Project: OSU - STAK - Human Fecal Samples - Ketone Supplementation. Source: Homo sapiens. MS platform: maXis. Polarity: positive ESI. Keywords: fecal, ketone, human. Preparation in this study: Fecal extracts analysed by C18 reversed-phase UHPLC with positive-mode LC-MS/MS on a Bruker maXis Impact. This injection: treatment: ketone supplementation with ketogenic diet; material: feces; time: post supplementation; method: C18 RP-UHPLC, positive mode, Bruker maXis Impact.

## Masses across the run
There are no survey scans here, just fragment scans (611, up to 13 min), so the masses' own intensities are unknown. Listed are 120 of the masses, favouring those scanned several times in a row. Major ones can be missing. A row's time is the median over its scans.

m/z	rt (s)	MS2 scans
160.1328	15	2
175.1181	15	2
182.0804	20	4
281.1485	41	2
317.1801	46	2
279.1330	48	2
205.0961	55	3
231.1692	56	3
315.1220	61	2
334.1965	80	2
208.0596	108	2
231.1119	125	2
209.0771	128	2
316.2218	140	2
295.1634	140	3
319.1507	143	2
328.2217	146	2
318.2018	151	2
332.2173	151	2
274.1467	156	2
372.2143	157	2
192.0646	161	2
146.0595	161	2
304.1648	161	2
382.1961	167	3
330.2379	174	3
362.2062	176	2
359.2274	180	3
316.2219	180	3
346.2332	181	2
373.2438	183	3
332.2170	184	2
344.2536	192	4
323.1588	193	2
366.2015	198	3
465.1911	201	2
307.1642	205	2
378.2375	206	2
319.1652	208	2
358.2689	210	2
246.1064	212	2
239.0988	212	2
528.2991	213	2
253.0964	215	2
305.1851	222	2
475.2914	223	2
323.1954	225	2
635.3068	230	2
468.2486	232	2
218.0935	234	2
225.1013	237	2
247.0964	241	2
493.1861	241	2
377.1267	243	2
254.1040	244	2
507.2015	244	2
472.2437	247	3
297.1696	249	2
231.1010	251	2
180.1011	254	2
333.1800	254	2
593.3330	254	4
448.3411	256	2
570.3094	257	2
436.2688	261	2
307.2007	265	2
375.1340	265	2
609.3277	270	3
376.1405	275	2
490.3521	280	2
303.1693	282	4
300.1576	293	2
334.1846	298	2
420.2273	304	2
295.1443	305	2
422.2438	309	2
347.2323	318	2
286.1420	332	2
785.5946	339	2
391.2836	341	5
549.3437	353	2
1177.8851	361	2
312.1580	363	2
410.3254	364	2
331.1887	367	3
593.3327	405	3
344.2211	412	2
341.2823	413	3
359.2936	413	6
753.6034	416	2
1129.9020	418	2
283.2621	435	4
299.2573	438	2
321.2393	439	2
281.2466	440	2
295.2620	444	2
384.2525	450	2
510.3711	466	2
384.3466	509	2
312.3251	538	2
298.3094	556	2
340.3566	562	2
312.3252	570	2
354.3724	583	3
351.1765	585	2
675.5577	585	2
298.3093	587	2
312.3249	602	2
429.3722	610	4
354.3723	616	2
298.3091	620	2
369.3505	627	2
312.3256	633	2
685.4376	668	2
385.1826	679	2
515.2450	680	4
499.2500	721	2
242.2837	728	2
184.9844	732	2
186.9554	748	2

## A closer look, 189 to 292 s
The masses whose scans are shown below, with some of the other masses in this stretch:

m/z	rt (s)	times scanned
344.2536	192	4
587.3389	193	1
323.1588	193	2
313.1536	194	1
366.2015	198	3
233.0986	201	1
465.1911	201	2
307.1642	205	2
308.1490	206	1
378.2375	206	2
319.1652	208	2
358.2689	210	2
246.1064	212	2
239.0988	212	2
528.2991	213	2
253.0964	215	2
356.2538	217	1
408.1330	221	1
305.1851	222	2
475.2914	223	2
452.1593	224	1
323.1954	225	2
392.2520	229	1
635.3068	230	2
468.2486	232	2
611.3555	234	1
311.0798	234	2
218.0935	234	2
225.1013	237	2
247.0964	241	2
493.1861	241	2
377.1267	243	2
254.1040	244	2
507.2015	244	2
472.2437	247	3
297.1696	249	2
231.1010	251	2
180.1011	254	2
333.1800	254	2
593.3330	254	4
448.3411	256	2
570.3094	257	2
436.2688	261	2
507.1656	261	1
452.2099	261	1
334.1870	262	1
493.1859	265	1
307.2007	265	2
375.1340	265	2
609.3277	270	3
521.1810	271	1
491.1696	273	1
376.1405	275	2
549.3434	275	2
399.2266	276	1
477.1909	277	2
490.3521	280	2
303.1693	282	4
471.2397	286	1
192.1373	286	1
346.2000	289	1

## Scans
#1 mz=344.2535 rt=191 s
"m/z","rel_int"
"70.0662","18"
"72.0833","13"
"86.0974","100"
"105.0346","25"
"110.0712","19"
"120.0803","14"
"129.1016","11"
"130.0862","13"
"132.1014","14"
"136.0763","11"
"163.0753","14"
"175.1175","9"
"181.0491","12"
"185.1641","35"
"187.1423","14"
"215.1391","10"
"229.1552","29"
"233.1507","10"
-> Composition C17H34N3O4+; not identified further. This scan alone may not settle the call.

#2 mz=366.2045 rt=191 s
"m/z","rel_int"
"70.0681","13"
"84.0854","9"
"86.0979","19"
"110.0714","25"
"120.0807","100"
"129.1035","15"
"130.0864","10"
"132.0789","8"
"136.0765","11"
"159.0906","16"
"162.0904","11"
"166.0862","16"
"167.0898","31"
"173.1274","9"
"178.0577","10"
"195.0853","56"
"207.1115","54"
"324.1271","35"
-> Ion formula probably C23H28NO3+. Much of the strong signal is not assigned to this ion.

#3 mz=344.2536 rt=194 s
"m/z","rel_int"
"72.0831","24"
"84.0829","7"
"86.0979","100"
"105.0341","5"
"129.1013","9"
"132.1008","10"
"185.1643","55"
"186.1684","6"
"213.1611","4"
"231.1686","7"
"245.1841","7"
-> Composition C17H34N3O4+; not identified further. This scan alone may not settle the call.

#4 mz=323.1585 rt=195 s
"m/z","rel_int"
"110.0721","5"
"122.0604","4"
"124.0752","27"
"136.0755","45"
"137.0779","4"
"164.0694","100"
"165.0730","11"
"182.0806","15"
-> Ion formula probably C16H23N2O5+. (p = 0.51).
Annotated peaks: 122.0604: C7H8NO+ | 124.0752: C7H10NO+ | 136.0755: C8H10NO+ | 164.0694: C9H10NO2+ | 182.0806: C9H12NO3+

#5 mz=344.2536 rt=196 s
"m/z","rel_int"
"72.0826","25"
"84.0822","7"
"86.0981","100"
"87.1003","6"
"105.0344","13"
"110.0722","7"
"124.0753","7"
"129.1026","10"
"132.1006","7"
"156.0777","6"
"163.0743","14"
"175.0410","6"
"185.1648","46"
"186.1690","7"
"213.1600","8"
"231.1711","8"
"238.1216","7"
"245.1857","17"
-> C17H34N3O4+; most likely C17H33N3O4 as [M+H]+. No structure assigned. Much of the strong signal is not assigned to this ion.

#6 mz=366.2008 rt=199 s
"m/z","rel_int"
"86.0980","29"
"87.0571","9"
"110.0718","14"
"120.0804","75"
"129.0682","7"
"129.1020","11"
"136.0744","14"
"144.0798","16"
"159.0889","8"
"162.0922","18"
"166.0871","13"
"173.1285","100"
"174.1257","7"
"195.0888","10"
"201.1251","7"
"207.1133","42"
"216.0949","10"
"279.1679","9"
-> Tentatively Leu-Ser-Phe, CC(C)CC(N)C(=O)NC(CO)C(=O)NC(Cc1ccccc1)C(=O)O or a related isomer (C18H27N3O5, [M+H]+). (p = 0.51).
Annotated peaks: 110.0718: C5H8N3+ | 120.0804: C8H10N+ | 129.1020: C6H13N2O+ | 136.0744: C8H10NO+ | 144.0798: C10H10N+ | 173.1285: C8H17N2O2+ | 207.1133: C11H15N2O2+

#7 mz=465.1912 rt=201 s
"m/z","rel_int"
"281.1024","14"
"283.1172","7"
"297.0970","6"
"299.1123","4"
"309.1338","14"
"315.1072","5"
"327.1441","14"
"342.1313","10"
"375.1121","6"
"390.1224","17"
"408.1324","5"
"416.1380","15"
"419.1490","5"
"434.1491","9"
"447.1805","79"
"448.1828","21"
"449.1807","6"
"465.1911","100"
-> Ion formula probably C20H29N6O5S+. (p = 0.69). Likely class: Benzene and substituted derivatives.
Annotated peaks: 315.1072: C15H15N4O4+ | 375.1121: C17H19N4O4S+ loss of C3H10N2O | 390.1224: C17H20N5O4S+ loss of C3H9NO | 408.1324: C17H22N5O5S+ loss of C3H7N | 416.1380: C19H22N5O4S+ | 419.1490: C18H23N6O4S+ loss of C2H6O | 434.1491: C19H24N5O5S+ loss of CH5N | 447.1805: C20H27N6O4S+ loss of H2O | 465.1911: C20H29N6O5S+ (precursor)

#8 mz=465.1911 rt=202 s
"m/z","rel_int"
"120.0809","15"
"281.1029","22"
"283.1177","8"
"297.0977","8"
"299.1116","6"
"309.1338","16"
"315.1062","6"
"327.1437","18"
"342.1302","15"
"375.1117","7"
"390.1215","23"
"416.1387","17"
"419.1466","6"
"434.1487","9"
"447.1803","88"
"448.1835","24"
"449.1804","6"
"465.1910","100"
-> Ion formula probably C20H29N6O5S+. (p = 0.69).
Annotated peaks: 120.0809: C8H10N+ | 315.1062: C15H15N4O4+ | 342.1302: C17H18N4O4+• | 375.1117: C17H19N4O4S+ loss of C3H10N2O | 390.1215: C17H20N5O4S+ loss of C3H9NO | 416.1387: C19H22N5O4S+ | 419.1466: C18H23N6O4S+ loss of C2H6O | 434.1487: C19H24N5O5S+ loss of CH5N | 447.1803: C20H27N6O4S+ loss of H2O | 465.1910: C20H29N6O5S+ (precursor)

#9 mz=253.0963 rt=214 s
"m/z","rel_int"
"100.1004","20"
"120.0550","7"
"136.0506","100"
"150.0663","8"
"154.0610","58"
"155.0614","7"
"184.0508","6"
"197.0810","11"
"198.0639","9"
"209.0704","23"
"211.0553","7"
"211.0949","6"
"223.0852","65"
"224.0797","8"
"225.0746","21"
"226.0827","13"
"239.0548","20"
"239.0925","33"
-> Mass differences fit CH2O to 223.0852. Low-mass fragments fit 120.0550 C6H6N3+. No formula scored well. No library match.

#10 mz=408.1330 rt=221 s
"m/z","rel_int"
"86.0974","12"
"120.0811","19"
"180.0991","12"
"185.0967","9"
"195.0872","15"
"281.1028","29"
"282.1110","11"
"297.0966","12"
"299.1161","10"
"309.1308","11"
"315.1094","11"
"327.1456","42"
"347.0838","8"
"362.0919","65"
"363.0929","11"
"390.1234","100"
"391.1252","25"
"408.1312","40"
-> Mass differences fit H2O to 390.1234, C2H6O to 362.0919. Low-mass fragments fit 120.0811 C8H10N+. No formula scored well. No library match.

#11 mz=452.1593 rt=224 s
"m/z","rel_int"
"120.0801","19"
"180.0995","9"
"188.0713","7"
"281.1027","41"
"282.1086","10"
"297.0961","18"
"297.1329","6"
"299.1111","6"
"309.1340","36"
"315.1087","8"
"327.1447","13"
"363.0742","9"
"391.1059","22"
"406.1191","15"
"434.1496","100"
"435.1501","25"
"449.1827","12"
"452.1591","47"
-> Mass differences fit H2O to 434.1496, C2H6O to 406.1191. Low-mass fragments fit 120.0801 C8H10N+. Candidate ion formulas, none certain: C22H27N3NaO4S+, score 0.08. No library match.

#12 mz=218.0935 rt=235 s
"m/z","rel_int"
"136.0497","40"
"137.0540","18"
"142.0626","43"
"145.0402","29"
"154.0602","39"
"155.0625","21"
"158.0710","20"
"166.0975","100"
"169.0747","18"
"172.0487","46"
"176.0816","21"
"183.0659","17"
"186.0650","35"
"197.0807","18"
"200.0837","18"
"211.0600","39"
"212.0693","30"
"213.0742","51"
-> Mass differences fit H2O to 200.0837. No formula scored well. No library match.

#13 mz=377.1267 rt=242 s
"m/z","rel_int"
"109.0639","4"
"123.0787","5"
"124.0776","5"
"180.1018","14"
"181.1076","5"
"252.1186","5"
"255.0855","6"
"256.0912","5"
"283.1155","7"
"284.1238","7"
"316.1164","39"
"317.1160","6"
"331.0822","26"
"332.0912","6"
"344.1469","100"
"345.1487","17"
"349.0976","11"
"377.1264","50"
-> Candidate ion formulas, none certain: C17H21N4O4S+, score 0.20. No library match.

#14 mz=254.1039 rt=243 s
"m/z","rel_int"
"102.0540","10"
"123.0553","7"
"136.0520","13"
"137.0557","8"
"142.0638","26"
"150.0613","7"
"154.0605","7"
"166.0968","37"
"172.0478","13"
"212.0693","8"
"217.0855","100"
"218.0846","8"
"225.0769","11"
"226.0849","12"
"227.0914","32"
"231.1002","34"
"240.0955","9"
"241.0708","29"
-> Low-mass fragments fit 166.0968 C8H12N3O+, 123.0553 C6H7N2O+, 102.0540 C4H8NO2+. No formula scored well. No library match.

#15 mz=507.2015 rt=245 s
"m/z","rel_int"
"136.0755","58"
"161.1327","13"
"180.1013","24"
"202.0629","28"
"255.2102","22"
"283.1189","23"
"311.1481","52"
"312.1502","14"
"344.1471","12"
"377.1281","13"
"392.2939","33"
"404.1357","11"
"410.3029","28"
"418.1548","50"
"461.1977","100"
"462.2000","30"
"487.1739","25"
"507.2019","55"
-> C22H31N6O6S+; most likely C22H30N6O6S as [M+H]+. No structure assigned. This scan alone may not settle the call. (p = 0.85).
Annotated peaks: 136.0755: C8H10NO+ | 161.1327: C12H17+ | 180.1013: C10H14NO2+ | 404.1357: C18H22N5O4S+ | 461.1977: C21H29N6O4S+ loss of CH2O2 | 507.2019: C22H31N6O6S+ (precursor)
Structure candidates for C22H30N6O6S [M+H]+, most likely first: 0.11 CCCc1nn(C)c2c(=O)[nH]c(-c3cc(S(=O)(=O)NCCN(C)CC(=O)O)ccc3OCC)nc12 (in silico) | 0.89 something else

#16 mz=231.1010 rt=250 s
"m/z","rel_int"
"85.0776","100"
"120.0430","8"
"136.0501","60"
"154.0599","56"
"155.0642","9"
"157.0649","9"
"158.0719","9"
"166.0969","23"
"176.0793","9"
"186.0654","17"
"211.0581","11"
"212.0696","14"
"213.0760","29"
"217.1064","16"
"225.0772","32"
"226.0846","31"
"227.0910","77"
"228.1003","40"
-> No formula scored well. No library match.

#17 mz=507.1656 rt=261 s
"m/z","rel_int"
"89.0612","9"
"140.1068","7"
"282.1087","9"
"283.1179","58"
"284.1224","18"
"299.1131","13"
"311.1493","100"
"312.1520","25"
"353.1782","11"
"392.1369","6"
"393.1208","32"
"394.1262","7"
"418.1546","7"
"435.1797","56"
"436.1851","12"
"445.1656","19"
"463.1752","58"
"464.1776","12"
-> C21H27N6O7S+; most likely C21H26N6O7S as [M+H]+. No structure assigned. (p = 0.87). Likely class: Carboxylic acids and derivatives.
Annotated peaks: 140.1068: C8H14NO+ | 282.1087: C12H16N3O5+ | 392.1369: C17H22N5O4S+ | 393.1208: C17H21N4O5S+ | 418.1546: C19H24N5O4S+ loss of C2H3NO3 | 435.1797: C19H27N6O4S+ loss of C2O3 | 445.1656: C20H25N6O4S+ loss of CH2O3 | 463.1752: C20H27N6O5S+ loss of CO2
Structure candidates for C21H26N6O7S [M+H]+, most likely first: 0.15 CCCc1nn(C)c2c(=O)[nH]c(-c3cc(S(=O)(=O)NCCNC(=O)C(=O)O)ccc3OCC)nc12 (in silico) | 0.04 CCCc1nc(C)c2c(=O)[nH]c(-c3cc(S(=O)(=O)NCCNC(=O)C(=O)O)ccc3OCC)nn12 | 0.81 something else

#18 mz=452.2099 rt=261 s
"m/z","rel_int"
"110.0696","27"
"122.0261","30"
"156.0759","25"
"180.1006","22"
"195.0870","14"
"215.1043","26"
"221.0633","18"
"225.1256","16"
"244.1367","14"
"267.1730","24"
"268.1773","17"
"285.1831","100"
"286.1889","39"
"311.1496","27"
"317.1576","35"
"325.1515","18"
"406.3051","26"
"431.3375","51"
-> Ion formula probably C23H34NO6S+. The call may need more than this one scan. (p = 0.54).
Annotated peaks: 122.0261: C3H8NO2S+ | 180.1006: C10H14NO2+ | 195.0870: C7H15O6+ | 221.0633: C12H13O2S+ | 225.1256: C16H17O+ | 244.1367: C12H22NO2S+ | 267.1730: C19H23O+ | 285.1831: C19H25O2+ | 317.1576: C19H25O2S+ | 325.1515: C16H23NO6+•

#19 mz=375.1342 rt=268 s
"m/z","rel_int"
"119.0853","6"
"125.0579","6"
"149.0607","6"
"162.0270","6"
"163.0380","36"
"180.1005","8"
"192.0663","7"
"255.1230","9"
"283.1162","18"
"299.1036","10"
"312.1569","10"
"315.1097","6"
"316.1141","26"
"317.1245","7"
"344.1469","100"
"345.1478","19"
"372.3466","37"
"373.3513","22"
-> Low-mass fragments fit 119.0853 C9H11+. No formula scored well. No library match.

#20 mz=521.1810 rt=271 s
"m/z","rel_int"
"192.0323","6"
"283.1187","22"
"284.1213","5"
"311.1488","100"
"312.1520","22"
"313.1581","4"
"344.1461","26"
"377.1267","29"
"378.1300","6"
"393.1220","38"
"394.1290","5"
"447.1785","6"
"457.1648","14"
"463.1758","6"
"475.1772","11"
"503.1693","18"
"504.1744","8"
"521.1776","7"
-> Mass differences fit H2O to 503.1693, CH2O2 to 475.1772, CH2O2 + H2O to 457.1648. No formula scored well. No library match.

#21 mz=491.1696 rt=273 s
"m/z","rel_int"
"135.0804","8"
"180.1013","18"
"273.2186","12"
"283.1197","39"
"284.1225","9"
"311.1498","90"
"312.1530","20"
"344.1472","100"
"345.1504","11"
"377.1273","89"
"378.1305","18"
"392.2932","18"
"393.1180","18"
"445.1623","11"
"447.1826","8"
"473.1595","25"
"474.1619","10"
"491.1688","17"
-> Ion formula probably C21H27N6O6S+. (p = 0.54).
Annotated peaks: 135.0804: C9H11O+ | 180.1013: C10H14NO2+ | 377.1273: C17H21N4O4S+ | 393.1180: C20H17N4O5+ | 445.1623: C20H25N6O4S+ loss of CH2O2 | 473.1595: C21H25N6O5S+ loss of H2O | 491.1688: C21H27N6O6S+ (precursor)

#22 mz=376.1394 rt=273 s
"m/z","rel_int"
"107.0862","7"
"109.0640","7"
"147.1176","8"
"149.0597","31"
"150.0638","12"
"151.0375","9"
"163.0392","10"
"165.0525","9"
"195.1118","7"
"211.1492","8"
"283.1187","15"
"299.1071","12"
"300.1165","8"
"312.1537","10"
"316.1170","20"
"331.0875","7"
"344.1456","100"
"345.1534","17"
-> Low-mass fragments fit 107.0862 C8H11+. No formula scored well. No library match.

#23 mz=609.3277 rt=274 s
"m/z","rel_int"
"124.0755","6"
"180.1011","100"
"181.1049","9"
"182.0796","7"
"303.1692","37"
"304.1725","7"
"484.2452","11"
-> C33H45N4O7+; most likely C33H44N4O7 as [M+H]+. No structure assigned. (p = 0.87). Likely class: Tetrapyrroles and derivatives.
Annotated peaks: 124.0755: C7H10NO+ | 180.1011: C10H14NO2+ | 303.1692: C17H23N2O3+

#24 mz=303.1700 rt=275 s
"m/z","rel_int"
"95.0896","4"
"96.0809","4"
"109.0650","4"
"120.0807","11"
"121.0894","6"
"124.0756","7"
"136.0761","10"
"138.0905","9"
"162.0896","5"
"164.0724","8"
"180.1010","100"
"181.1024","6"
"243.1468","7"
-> Ion formula probably C17H23N2O3+. (p = 0.53).
Annotated peaks: 96.0809: C6H10N+ | 109.0650: C7H9O+ | 120.0807: C8H10N+ | 124.0756: C7H10NO+ | 136.0761: C8H10NO+ | 138.0905: C8H12NO+ | 180.1010: C10H14NO2+

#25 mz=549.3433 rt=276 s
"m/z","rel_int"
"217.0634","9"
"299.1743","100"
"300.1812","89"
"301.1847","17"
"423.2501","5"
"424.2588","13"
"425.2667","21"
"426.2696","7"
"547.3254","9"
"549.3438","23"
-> C32H45N4O4+; most likely C32H44N4O4 as [M+H]+. No structure assigned. (p = 0.85). Likely class: Tetrapyrroles and derivatives. This scan alone may not settle the call.
Annotated peaks: 217.0634: C16H9O+ | 299.1743: C18H23N2O2+ | 300.1812: C18H24N2O2+• | 424.2588: C25H34N3O3+ | 425.2667: C27H37O4+ | 549.3438: C32H45N4O4+ (precursor)

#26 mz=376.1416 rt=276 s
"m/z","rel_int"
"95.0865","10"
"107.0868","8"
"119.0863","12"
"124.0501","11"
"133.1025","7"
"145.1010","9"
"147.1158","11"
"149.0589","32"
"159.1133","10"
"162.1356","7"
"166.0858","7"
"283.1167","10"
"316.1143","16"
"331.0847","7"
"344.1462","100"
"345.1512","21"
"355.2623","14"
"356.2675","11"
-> Low-mass fragments fit 147.1158 C11H15+, 145.1010 C11H13+, 124.0501 C5H6N3O+. No formula scored well. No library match.

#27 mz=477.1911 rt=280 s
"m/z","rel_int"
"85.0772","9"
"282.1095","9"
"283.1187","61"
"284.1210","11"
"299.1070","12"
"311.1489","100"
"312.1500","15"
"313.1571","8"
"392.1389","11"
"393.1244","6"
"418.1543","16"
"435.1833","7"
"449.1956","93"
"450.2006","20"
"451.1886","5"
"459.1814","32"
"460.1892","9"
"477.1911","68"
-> C21H29N6O5S+; most likely C21H28N6O5S as [M+H]+. No structure assigned. (p = 0.76).
Annotated peaks: 299.1070: C14H15N6S+ | 313.1571: C15H25N2O3S+ | 392.1389: C17H22N5O4S+ loss of C4H7NO | 418.1543: C19H24N5O4S+ loss of C2H5NO | 449.1956: C20H29N6O4S+ loss of CO | 459.1814: C21H27N6O4S+ loss of H2O | 477.1911: C21H29N6O5S+ (precursor)
Structure candidates for C21H28N6O5S [M+H]+, most likely first: 0.20 CCCc1nc(C)c2c(=O)[nH]c(-c3cc(S(=O)(=O)NCCNC(C)=O)ccc3OCC)nn12 (in silico) | 0.80 something else

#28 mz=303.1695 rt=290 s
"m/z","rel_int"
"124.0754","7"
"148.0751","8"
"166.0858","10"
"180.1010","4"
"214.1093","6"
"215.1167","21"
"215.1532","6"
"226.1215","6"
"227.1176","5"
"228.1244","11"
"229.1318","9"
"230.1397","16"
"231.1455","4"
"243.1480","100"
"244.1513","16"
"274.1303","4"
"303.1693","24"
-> Tentatively CCC1=C(C)C(=O)NC1=Cc1[nH]c(C)c(CCC(=O)O)c1C or a related isomer (C17H22N2O3, [M+H]+). (p = 0.52). Likely class: Tetrapyrroles and derivatives.
Annotated peaks: 124.0754: C7H10NO+ | 148.0751: C9H10NO+ | 166.0858: C9H12NO2+ | 180.1010: C10H14NO2+ | 215.1167: C13H15N2O+ loss of C4H8O2 | 215.1532: C14H19N2+ loss of C3H4O3 | 226.1215: C15H16NO+ loss of C2H7NO2 | 227.1176: C14H15N2O+ loss of C3H8O2 | 228.1244: C14H16N2O+• | 229.1318: C14H17N2O+ loss of C3H6O2 | 230.1397: C14H18N2O+• | 243.1480: C15H19N2O+ loss of C2H4O2 | 303.1693: C17H23N2O3+ (precursor)
Structure candidates for C17H22N2O3 [M+H]+, most likely first: 0.20 CCC1=C(C)C(=O)NC1=Cc1[nH]c(C)c(CCC(=O)O)c1C | 0.04 CCC1=C(CC)C(=Cc2[nH]cc(CCC(=O)O)c2C)NC1=O | 0.03 CCC1=C(C)C(=O)NC1=Cc1cc(C)c(CCCC(=O)O)[nH]1 | 0.73 something else

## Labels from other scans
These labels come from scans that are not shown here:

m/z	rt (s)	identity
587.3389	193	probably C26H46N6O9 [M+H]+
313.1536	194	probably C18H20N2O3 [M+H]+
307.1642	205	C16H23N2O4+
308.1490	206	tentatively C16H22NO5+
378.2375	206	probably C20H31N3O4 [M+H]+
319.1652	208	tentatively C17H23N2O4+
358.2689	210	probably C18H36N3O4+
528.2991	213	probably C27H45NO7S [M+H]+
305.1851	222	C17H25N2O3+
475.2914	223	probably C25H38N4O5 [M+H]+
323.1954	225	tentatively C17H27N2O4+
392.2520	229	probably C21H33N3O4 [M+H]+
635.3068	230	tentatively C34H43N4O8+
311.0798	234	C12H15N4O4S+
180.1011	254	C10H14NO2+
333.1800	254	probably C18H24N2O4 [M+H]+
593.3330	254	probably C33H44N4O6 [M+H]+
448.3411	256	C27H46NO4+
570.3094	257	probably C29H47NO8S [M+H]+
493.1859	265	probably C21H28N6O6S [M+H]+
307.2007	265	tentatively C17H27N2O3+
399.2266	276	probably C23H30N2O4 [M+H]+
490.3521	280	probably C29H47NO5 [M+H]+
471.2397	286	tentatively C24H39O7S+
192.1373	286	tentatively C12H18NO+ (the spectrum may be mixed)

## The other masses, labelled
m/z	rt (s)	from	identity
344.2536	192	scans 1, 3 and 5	probably C17H33N3O4 [M+H]+ (the spectrum may be mixed)
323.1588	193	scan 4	tentatively C16H23N2O5+
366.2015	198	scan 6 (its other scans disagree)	tentatively Leu-Ser-Phe or an isomer, C18H27N3O5 [M+H]+
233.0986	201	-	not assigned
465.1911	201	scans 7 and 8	tentatively C20H29N6O5S+
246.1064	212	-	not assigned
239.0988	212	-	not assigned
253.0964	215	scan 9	not assigned
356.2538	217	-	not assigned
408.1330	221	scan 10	not assigned
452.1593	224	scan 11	not assigned
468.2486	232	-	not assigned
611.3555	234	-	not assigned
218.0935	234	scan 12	not assigned
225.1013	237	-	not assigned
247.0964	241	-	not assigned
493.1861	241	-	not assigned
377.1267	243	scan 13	not assigned
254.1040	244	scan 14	not assigned
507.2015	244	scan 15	probably C22H30N6O6S [M+H]+
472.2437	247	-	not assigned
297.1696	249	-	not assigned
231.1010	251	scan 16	not assigned
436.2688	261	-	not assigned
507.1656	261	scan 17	probably C21H26N6O7S [M+H]+
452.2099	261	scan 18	tentatively C23H34NO6S+
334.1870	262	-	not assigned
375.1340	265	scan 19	not assigned
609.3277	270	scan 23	probably C33H44N4O7 [M+H]+
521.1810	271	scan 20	not assigned
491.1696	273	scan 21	tentatively C21H27N6O6S+
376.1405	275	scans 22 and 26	not assigned
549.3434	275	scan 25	probably C32H44N4O4 [M+H]+
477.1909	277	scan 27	probably C21H28N6O5S [M+H]+
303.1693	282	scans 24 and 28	tentatively CCC1=C(C)C(=O)NC1=Cc1[nH]c(C)c(CCC(=O)O)c1C or an isomer, C17H22N2O3 [M+H]+
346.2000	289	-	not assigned